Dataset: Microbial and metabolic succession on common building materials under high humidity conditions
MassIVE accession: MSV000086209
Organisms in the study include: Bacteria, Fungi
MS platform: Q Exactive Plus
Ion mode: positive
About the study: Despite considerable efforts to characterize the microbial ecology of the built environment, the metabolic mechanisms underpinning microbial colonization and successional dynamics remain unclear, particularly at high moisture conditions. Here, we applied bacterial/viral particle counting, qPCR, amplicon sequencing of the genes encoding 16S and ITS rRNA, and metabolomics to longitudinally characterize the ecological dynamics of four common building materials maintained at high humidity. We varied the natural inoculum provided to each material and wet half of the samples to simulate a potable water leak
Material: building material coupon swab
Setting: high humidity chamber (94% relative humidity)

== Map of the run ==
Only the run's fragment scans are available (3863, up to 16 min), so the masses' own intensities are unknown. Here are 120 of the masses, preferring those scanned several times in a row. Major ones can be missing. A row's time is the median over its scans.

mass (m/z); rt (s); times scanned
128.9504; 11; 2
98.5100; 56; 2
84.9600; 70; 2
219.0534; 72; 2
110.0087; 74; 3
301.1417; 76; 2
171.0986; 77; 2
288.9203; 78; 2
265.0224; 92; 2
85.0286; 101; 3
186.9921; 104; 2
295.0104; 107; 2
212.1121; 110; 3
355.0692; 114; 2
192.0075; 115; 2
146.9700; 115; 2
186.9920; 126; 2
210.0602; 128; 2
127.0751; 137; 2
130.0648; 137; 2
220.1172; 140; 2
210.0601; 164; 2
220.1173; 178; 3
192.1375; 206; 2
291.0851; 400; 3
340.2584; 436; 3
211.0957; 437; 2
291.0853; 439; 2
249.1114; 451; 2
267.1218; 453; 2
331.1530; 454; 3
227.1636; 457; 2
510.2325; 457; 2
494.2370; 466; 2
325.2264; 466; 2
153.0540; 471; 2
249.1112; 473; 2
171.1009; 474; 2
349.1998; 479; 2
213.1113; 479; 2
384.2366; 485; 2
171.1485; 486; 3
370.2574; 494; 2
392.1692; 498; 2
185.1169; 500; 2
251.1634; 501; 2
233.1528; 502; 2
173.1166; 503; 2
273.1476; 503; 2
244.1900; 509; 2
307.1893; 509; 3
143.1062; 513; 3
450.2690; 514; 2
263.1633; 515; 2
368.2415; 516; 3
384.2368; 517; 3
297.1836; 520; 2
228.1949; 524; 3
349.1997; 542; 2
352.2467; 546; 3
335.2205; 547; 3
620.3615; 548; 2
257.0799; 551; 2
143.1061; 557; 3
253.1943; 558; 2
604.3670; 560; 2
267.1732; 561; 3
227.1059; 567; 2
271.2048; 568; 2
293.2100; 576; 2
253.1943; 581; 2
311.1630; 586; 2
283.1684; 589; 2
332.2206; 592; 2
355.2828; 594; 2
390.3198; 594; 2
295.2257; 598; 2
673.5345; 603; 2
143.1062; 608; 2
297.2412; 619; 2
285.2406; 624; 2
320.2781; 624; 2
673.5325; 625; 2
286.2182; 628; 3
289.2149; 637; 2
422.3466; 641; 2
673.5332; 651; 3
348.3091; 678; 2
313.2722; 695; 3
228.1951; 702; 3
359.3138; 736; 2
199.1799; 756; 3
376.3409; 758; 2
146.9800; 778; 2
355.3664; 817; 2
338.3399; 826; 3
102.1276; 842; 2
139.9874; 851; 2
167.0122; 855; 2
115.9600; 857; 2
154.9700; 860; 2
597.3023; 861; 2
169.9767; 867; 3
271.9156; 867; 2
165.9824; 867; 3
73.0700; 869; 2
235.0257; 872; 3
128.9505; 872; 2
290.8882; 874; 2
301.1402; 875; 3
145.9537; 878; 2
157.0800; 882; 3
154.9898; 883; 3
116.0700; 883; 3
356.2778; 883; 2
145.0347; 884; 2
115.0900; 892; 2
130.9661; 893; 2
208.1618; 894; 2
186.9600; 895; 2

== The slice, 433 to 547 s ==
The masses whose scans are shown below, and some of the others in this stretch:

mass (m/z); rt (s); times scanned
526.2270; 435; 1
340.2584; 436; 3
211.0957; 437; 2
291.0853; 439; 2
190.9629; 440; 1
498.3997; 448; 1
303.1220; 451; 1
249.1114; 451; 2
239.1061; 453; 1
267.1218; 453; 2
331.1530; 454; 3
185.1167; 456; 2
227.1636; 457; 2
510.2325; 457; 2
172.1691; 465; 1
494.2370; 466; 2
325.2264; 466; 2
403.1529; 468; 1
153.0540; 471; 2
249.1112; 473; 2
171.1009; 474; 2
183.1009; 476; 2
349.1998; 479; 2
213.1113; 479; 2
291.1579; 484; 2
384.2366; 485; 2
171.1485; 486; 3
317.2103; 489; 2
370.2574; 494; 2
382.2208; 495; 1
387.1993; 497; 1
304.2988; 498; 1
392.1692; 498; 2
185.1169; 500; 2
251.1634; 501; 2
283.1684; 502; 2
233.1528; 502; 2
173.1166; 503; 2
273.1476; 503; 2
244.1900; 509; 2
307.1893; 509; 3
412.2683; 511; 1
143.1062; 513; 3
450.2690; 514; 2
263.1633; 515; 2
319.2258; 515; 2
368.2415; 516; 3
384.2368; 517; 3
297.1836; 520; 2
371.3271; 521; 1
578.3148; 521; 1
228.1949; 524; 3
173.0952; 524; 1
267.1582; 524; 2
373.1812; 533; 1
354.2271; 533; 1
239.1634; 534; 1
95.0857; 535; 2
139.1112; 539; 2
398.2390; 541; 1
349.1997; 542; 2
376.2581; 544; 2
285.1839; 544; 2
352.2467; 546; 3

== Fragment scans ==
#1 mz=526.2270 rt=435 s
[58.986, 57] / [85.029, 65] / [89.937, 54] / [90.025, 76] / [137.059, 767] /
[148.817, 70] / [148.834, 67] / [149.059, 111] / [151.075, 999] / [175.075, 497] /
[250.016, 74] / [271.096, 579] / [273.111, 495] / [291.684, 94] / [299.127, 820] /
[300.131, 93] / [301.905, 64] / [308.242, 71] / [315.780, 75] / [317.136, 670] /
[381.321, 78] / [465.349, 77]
[M+NH4]+ of C25H32O11; a weak lead is 4,7'-Epoxy-3'-methoxy-4',5,9,9'-lignanetetrol 9'-glucoside, COc1cc(C2Oc3c(O)cc(CCCO)cc3C2COC2OC(CO)C(O)C(O)C2O)ccc1O or something close to it. Class: 2-arylbenzofuran flavonoids.
Peak assignments: 85.029 C4H5O2+ | 137.059 C8H9O2+ | 149.059 C9H9O2+ | 151.075 C9H11O2+ | 175.075 C11H11O2+ | 271.096 C16H15O4+ | 273.111 C16H17O4+ | 299.127 C18H19O4+
Candidates for C25H32O11 [M+NH4]+, with the chance of each: 4,7'-Epoxy-3'-methoxy-4',5,9,9'-lignanetetrol 9'-glucoside, COc1cc(C2Oc3c(O)cc(CCCO)cc3C2COC2OC(CO)C(O)C(O)C2O)ccc1O: 28% | Massonianoside D, COc1cc(C2Oc3c(O)cc(CCCO)cc3C2CO)ccc1OC1OC(CO)C(O)C(O)C1O: 4% | none of these: 68%

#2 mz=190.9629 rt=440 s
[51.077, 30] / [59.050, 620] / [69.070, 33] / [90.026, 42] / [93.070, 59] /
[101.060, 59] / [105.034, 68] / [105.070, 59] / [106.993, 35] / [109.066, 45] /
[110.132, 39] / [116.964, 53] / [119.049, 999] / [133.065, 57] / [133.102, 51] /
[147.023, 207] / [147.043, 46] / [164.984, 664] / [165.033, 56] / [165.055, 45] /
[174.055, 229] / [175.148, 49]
Unassigned.

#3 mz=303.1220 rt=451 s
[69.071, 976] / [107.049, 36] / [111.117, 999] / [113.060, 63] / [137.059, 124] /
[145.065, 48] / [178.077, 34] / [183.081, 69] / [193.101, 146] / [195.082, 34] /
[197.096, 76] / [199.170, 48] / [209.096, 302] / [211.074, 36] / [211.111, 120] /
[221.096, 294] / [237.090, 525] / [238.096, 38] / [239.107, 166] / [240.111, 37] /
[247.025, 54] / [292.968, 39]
Best ion formula, uncertain: C17H19O5+.
Peak assignments: 69.071 C5H9+ | 113.060 C6H9O2+ | 137.059 C8H9O2+ | 145.065 C10H9O+ | 183.081 C13H11O+ | 193.101 C15H13+ | 197.096 C14H13O+ | 209.096 C15H13O+ | 211.111 C15H15O+ | 221.096 C16H13O+ | 237.090 C16H13O2+ | 239.107 C16H15O2+

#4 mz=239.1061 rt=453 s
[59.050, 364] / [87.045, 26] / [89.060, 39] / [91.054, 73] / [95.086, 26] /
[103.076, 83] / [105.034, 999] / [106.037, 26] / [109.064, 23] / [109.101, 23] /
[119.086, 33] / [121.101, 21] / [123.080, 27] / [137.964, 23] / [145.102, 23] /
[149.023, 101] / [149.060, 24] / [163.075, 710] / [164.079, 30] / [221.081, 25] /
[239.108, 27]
Best ion formula, uncertain: C16H15O2+.
Peak assignments: 59.050 C3H7O+ | 91.054 C7H7+ | 105.034 C7H5O+ | 163.075 C10H11O2+ | 239.108 C16H15O2+ (precursor)

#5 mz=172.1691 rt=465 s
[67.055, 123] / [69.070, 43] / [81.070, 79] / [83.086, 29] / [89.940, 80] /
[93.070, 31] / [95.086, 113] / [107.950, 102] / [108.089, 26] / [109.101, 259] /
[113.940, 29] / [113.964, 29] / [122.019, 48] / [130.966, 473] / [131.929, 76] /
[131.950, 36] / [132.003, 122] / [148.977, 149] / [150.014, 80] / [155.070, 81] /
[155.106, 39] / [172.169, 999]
Best ion formula, uncertain: C10H22NO+.

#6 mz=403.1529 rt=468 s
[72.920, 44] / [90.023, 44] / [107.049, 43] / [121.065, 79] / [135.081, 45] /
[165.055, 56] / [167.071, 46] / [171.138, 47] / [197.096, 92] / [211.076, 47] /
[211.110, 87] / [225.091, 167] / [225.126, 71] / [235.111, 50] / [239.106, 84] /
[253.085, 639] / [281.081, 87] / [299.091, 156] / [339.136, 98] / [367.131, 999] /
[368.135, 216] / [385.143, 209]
C25H23O5+; most likely C25H22O5 as [M+H]+. No structure assigned.
Peak assignments: 107.049 C7H7O+ | 121.065 C8H9O+ | 135.081 C9H11O+ | 165.055 C9H9O3+ | 167.071 C9H11O3+ | 197.096 C14H13O+ | 211.076 C14H11O2+ | 225.091 C15H13O2+ | 235.111 C17H15O+ | 239.106 C16H15O2+ | 253.085 C16H13O3+ | 281.081 C17H13O4+ | 299.091 C17H15O5+ | 339.136 C24H19O2+ | 367.131 C25H19O3+ | 385.143 C25H21O4+

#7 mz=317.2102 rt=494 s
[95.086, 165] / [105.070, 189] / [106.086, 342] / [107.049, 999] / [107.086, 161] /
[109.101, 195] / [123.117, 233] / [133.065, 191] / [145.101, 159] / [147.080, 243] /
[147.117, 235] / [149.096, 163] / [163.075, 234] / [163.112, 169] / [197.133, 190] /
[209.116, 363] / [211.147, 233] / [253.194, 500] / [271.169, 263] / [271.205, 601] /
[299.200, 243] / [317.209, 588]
Losses from the precursor: H2O to 299.200, CH2O2 to 271.205, C2H6O to 271.169, CH2O2 + H2O to 253.194. Small ions: 163.112 C11H15O+, 149.096 C10H13O+, 147.117 C11H15+, 145.101 C11H13+, 123.117 C9H15+, 109.101 C8H13+, 107.086 C8H11+, 107.049 C7H7O+, 106.086 C4H12NO2+, 105.070 C8H9+, 95.086 C7H11+.

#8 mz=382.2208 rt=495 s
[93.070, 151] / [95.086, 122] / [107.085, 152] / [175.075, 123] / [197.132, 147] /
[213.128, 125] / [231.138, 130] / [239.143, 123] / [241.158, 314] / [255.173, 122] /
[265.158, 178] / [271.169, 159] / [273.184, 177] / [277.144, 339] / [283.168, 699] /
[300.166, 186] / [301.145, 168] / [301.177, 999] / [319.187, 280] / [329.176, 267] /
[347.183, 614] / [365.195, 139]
C20H32NO6+; most likely C20H28O6 as [M+NH4]+. No structure assigned.
Peak assignments: 93.070 C7H9+ | 95.086 C7H11+ | 107.085 C8H11+ | 175.075 C11H11O2+ | 197.132 C15H17+ | 231.138 C15H19O2+ | 239.143 C17H19O+ | 241.158 C17H21O+ | 255.173 C18H23O+ | 265.158 C19H21O+ | 271.169 C18H23O2+ | 273.184 C18H25O2+ | 277.144 C16H21O4+ | 283.168 C19H23O2+ | 329.176 C20H25O4+ | 347.183 C20H27O5+ | 365.195 C20H29O6+

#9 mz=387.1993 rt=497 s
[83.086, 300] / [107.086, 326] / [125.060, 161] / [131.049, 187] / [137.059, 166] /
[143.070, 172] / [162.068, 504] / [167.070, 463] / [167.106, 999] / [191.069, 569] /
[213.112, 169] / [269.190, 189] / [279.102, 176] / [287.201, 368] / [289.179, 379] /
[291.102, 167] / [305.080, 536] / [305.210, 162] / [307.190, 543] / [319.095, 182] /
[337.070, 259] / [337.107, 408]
C19H31O8+; most likely C19H30O8 as [M+H]+. No structure assigned. This scan alone may not settle the call.
Peak assignments: 83.086 C6H11+ | 107.086 C8H11+ | 125.060 C7H9O2+ | 131.049 C9H7O+ | 137.059 C8H9O2+ | 143.070 C7H11O3+ | 162.068 C10H10O2+• | 167.070 C9H11O3+ | 167.106 C10H15O2+ | 191.069 C11H11O3+ | 213.112 C11H17O4+ | 289.179 C18H25O3+ | 307.190 C18H27O4+

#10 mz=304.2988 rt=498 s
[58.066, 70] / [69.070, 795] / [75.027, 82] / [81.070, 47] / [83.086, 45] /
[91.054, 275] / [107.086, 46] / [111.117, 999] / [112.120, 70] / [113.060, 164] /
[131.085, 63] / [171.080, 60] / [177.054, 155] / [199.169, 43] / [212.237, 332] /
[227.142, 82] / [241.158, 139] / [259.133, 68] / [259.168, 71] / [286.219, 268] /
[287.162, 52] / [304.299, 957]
Likely Benzododecinium, CCCCCCCCCCCC[N+](C)(C)Cc1ccccc1 or a close isomer (C21H38N, [M]+).
Peak assignments: 58.066 C3H8N+ | 69.070 C5H9+ | 81.070 C6H9+ | 83.086 C6H11+ | 91.054 C7H7+ | 107.086 C8H11+ | 111.117 C8H15+ | 131.085 C10H11+ | 212.237 C14H30N+ | 304.299 C21H38N+ (precursor)

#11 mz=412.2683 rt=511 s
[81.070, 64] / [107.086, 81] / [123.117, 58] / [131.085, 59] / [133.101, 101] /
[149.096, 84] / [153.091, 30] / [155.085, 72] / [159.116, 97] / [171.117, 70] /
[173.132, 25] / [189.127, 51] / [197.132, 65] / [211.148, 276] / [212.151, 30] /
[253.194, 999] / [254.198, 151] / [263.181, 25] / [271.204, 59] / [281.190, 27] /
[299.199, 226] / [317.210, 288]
C22H38NO6+; most likely C22H34O6 as [M+NH4]+. No structure assigned.
Peak assignments: 81.070 C6H9+ | 107.086 C8H11+ | 123.117 C9H15+ | 131.085 C10H11+ | 133.101 C10H13+ | 149.096 C10H13O+ | 155.085 C12H11+ | 159.116 C12H15+ | 171.117 C13H15+ | 189.127 C13H17O+ | 197.132 C15H17+ | 211.148 C16H19+ | 253.194 C19H25+ | 271.204 C19H27O+ | 299.199 C20H27O2+ | 317.210 C20H29O3+

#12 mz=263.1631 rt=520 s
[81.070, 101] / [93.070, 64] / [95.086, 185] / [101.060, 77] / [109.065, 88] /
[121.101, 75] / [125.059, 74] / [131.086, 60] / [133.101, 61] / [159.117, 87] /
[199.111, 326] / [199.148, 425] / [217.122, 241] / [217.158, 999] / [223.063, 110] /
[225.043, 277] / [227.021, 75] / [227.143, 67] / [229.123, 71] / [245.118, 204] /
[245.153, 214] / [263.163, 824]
The ion is C16H23O3+.
Peak assignments: 81.070 C6H9+ | 93.070 C7H9+ | 95.086 C7H11+ | 101.060 C5H9O2+ | 109.065 C7H9O+ | 121.101 C9H13+ | 125.059 C7H9O2+ | 131.086 C10H11+ | 133.101 C10H13+ | 159.117 C12H15+ | 199.111 C14H15O+ | 199.148 C15H19+ | 217.122 C14H17O2+ | 217.158 C15H21O+ | 227.143 C16H19O+ | 229.123 C15H17O2+ | 245.153 C16H21O2+ | 263.163 C16H23O3+ (precursor)

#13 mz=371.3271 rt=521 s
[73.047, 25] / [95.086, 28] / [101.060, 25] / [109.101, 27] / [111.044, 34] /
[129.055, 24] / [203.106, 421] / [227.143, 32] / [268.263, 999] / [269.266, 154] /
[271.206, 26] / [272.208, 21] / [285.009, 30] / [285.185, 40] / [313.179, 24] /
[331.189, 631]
Best ion formula, uncertain: C21H43N2O3+. This scan alone may not settle the call.

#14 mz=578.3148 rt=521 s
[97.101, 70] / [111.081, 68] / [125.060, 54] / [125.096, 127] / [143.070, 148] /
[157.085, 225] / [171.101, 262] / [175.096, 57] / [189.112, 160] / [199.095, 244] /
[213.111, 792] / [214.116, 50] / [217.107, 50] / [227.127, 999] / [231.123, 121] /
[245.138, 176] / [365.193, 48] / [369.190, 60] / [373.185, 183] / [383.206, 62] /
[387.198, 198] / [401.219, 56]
Best ion formula, uncertain: C27H48NO12+.
Peak assignments: 97.101 C7H13+ | 111.081 C7H11O+ | 125.060 C7H9O2+ | 125.096 C8H13O+ | 143.070 C7H11O3+ | 157.085 C8H13O3+ | 171.101 C9H15O3+ | 175.096 C8H15O4+ | 189.112 C9H17O4+ | 213.111 C11H17O4+ | 217.107 C10H17O5+ | 227.127 C12H19O4+ | 231.123 C11H19O5+ | 245.138 C12H21O5+ | 369.190 C19H29O7+ | 373.185 C18H29O8+ | 383.206 C20H31O7+ | 401.219 C20H33O8+

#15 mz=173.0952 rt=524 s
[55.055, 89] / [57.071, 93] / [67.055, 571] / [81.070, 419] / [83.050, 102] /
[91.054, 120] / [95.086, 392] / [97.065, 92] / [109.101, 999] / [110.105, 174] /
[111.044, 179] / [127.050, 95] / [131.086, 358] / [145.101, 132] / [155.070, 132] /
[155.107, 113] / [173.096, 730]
The ion is C12H13O+.

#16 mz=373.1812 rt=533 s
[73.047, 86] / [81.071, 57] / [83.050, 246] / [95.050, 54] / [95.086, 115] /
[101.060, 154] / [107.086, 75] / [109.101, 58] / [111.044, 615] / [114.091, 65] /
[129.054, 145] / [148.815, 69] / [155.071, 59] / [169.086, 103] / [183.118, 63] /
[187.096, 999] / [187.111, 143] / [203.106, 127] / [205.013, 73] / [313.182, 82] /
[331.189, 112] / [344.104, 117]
Possibly a dimer of the ion at 187.096. Small ions: 155.071 C8H11O3+, 114.091 C6H12NO+, 111.044 C6H7O2+, 109.101 C8H13+, 107.086 C8H11+, 101.060 C5H9O2+, 95.086 C7H11+, 83.050 C5H7O+, 81.071 C6H9+.

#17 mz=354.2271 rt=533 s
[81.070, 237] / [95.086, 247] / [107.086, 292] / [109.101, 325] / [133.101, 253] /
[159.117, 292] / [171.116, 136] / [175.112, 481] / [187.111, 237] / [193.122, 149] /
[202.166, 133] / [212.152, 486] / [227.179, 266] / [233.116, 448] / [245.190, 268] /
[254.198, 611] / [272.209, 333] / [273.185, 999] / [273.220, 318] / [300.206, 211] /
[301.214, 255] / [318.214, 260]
Best ion formula, uncertain: C19H32NO5+.
Peak assignments: 81.070 C6H9+ | 95.086 C7H11+ | 107.086 C8H11+ | 109.101 C8H13+ | 133.101 C10H13+ | 159.117 C12H15+ | 171.116 C13H15+ | 175.112 C12H15O+ | 187.111 C13H15O+ | 193.122 C12H17O2+ | 227.179 C17H23+ | 245.190 C17H25O+ | 273.185 C18H25O2+

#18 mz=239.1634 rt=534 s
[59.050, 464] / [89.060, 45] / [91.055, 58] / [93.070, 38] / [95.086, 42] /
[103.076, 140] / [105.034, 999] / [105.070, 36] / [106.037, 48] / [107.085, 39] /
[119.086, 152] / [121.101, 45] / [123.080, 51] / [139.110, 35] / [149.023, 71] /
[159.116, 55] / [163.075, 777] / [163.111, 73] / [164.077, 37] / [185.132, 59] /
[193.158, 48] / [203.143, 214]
C14H23O3+; most likely C14H22O3 as [M+H]+. No structure assigned.
Peak assignments: 59.050 C3H7O+ | 91.055 C7H7+ | 95.086 C7H11+ | 103.076 C5H11O2+ | 105.034 C7H5O+ | 119.086 C9H11+ | 121.101 C9H13+ | 123.080 C8H11O+ | 159.116 C12H15+ | 163.111 C11H15O+ | 185.132 C14H17+ | 193.158 C13H21O+ | 203.143 C14H19O+

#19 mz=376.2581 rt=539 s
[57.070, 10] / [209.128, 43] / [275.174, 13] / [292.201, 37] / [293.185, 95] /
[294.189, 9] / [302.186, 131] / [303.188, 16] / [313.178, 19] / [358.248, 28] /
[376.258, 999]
Likely CC(C)(C)C(=O)Nc1cc(NC(=O)C(C)(C)C)cc(NC(=O)C(C)(C)C)c1 (C21H33N3O3, [M+H]+). Class: Benzene and substituted derivatives.
Peak assignments: 57.070 C4H9+ from *C(C)(C)C | 209.128 C11H17N2O2+ | 292.201 C16H26N3O2+ from *Nc1cc(NC(=O)C(C)(C)C)cc(NC(=O)C(C)(C)C)c1 | 293.185 C16H25N2O3+ | 302.186 C17H24N3O2+ | 358.248 C21H32N3O2+ | 376.258 C21H34N3O3+ (precursor)
Candidates for C21H33N3O3 [M+H]+, with the chance of each: CC(C)(C)C(=O)Nc1cc(NC(=O)C(C)(C)C)cc(NC(=O)C(C)(C)C)c1: 76% | none of these: 24%

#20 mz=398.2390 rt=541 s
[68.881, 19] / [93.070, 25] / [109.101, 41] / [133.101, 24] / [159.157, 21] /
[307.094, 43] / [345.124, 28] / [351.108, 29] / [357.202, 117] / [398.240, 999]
Appears at about the same time as scan 19, and together they fit one molecule, C21H33N3O3, as [M+H]+ there and [M+Na]+ here. So this ion is probably C21H33N3NaO3+.
Peak assignments: 93.070 C7H9+ | 109.101 C8H13+ | 133.101 C10H13+ | 357.202 C18H28N3NaO3+• | 398.240 C21H33N3NaO3+ (precursor)

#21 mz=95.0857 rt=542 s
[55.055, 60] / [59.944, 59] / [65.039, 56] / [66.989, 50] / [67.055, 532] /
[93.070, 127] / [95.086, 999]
The ion is C7H11+. Possibly formed in the source.
Peak assignments: 55.055 C4H7+ | 65.039 C5H5+ | 67.055 C5H7+ | 95.086 C7H11+ (precursor)

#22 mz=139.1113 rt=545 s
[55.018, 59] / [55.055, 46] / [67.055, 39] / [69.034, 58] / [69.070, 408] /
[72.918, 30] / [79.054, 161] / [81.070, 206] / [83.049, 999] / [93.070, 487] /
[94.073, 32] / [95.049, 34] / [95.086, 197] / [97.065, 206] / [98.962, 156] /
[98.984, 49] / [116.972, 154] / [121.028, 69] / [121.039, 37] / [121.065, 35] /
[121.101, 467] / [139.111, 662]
The ion is C9H15O+.
Peak assignments: 55.018 C3H3O+ | 55.055 C4H7+ | 69.034 C4H5O+ | 69.070 C5H9+ | 79.054 C6H7+ | 81.070 C6H9+ | 83.049 C5H7O+ | 93.070 C7H9+ | 95.086 C7H11+ | 97.065 C6H9O+ | 121.101 C9H13+ | 139.111 C9H15O+ (precursor)
Candidates for C9H14O [M+H]+, with the chance of each: 2,4-Nonadienal, CCCCC=CC=CC=O: 15% | Isophorone, CC1=CC(=O)CC(C)(C)C1: 10% | CC(C)C1C=CC(=O)CC1: 4% | none of these: 71%

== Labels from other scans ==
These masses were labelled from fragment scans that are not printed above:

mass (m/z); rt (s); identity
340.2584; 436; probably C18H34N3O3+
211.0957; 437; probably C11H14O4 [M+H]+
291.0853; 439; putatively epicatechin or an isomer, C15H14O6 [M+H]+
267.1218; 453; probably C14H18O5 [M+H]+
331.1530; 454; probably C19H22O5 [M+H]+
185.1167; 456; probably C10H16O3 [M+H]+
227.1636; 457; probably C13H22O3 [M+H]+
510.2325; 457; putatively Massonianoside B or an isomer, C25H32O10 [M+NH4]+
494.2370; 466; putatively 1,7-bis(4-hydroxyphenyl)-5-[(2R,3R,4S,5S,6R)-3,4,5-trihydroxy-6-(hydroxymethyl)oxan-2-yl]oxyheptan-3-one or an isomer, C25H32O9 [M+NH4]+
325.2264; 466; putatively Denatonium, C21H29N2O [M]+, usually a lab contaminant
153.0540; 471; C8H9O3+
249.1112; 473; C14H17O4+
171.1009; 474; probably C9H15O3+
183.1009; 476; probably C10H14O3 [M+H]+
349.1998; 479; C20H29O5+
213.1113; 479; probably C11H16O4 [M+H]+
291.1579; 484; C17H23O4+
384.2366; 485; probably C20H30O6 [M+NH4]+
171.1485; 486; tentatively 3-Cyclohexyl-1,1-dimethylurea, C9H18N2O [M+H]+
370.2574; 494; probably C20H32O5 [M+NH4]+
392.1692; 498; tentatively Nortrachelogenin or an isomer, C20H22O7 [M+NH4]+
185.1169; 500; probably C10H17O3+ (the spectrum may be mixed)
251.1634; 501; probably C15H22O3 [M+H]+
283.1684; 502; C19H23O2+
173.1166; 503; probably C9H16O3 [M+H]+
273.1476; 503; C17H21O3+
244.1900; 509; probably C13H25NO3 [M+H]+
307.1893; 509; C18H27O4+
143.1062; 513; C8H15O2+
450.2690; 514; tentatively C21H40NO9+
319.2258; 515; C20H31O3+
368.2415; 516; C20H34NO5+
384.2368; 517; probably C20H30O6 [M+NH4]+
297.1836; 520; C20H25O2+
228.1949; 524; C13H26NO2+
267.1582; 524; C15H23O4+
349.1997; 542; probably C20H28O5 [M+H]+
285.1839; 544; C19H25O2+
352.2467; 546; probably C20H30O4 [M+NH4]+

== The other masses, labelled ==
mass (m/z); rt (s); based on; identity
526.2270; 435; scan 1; tentatively 4,7'-Epoxy-3'-methoxy-4',5,9,9'-lignanetetrol 9'-glucoside or an isomer, C25H32O11 [M+NH4]+
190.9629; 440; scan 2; no label
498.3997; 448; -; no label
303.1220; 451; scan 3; tentatively C17H19O5+
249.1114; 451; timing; probably [M+H-H2O]+ of the molecule that gives 267.1218 (C14H18O5)
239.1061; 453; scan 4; tentatively C16H15O2+
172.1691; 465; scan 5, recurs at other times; tentatively C10H22NO+ (perhaps background, or a peak's tail)
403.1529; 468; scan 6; probably C25H22O5 [M+H]+
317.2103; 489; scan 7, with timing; probably [M+H-2H2O]+ of the molecule that gives 370.2574 (C20H32O5)
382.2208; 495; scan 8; probably C20H28O6 [M+NH4]+
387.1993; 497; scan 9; probably C19H30O8 [M+H]+
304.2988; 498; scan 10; likely Benzododecinium or an isomer, C21H38N [M]+, usually a lab contaminant
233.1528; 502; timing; probably [M+H-H2O]+ of the molecule that gives 251.1634 (C15H22O3)
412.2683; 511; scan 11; probably C22H34O6 [M+NH4]+
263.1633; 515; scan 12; C16H23O3+
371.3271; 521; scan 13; tentatively C21H43N2O3+
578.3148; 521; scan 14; tentatively C27H48NO12+
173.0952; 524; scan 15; probably C12H13O+
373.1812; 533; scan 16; no label
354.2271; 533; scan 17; tentatively C19H32NO5+
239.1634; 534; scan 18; probably C14H22O3 [M+H]+
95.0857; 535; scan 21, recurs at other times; C7H11+ (perhaps background, or a peak's tail)
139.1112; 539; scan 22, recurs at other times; C9H15O+ (perhaps background, or a peak's tail)
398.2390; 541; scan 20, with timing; probably [M+Na]+ of the molecule that gives 376.2581 (C21H33N3O3), usually a lab contaminant
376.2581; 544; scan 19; likely CC(C)(C)C(=O)Nc1cc(NC(=O)C(C)(C)C)cc(NC(=O)C(C)(C)C)c1, C21H33N3O3 [M+H]+, usually a lab contaminant

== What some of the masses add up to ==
- At 453 s, 2 masses probably come from one molecule, C14H18O5: 267.1218 [M+H]+ and 249.1114 [M+H-H2O]+.
- At 494 s, 2 masses probably come from one molecule, C20H32O5: 370.2574 [M+NH4]+ and 317.2103 [M+H-2H2O]+.
- At 501 s, 2 masses probably come from one molecule, C15H22O3: 251.1634 [M+H]+ and 233.1528 [M+H-H2O]+.
- At 544 s, 2 masses probably come from one molecule, likely CC(C)(C)C(=O)Nc1cc(NC(=O)C(C)(C)C)cc(NC(=O)C(C)(C)C)c1 (C21H33N3O3), usually a lab contaminant: 376.2581 [M+H]+ and 398.2390 [M+Na]+.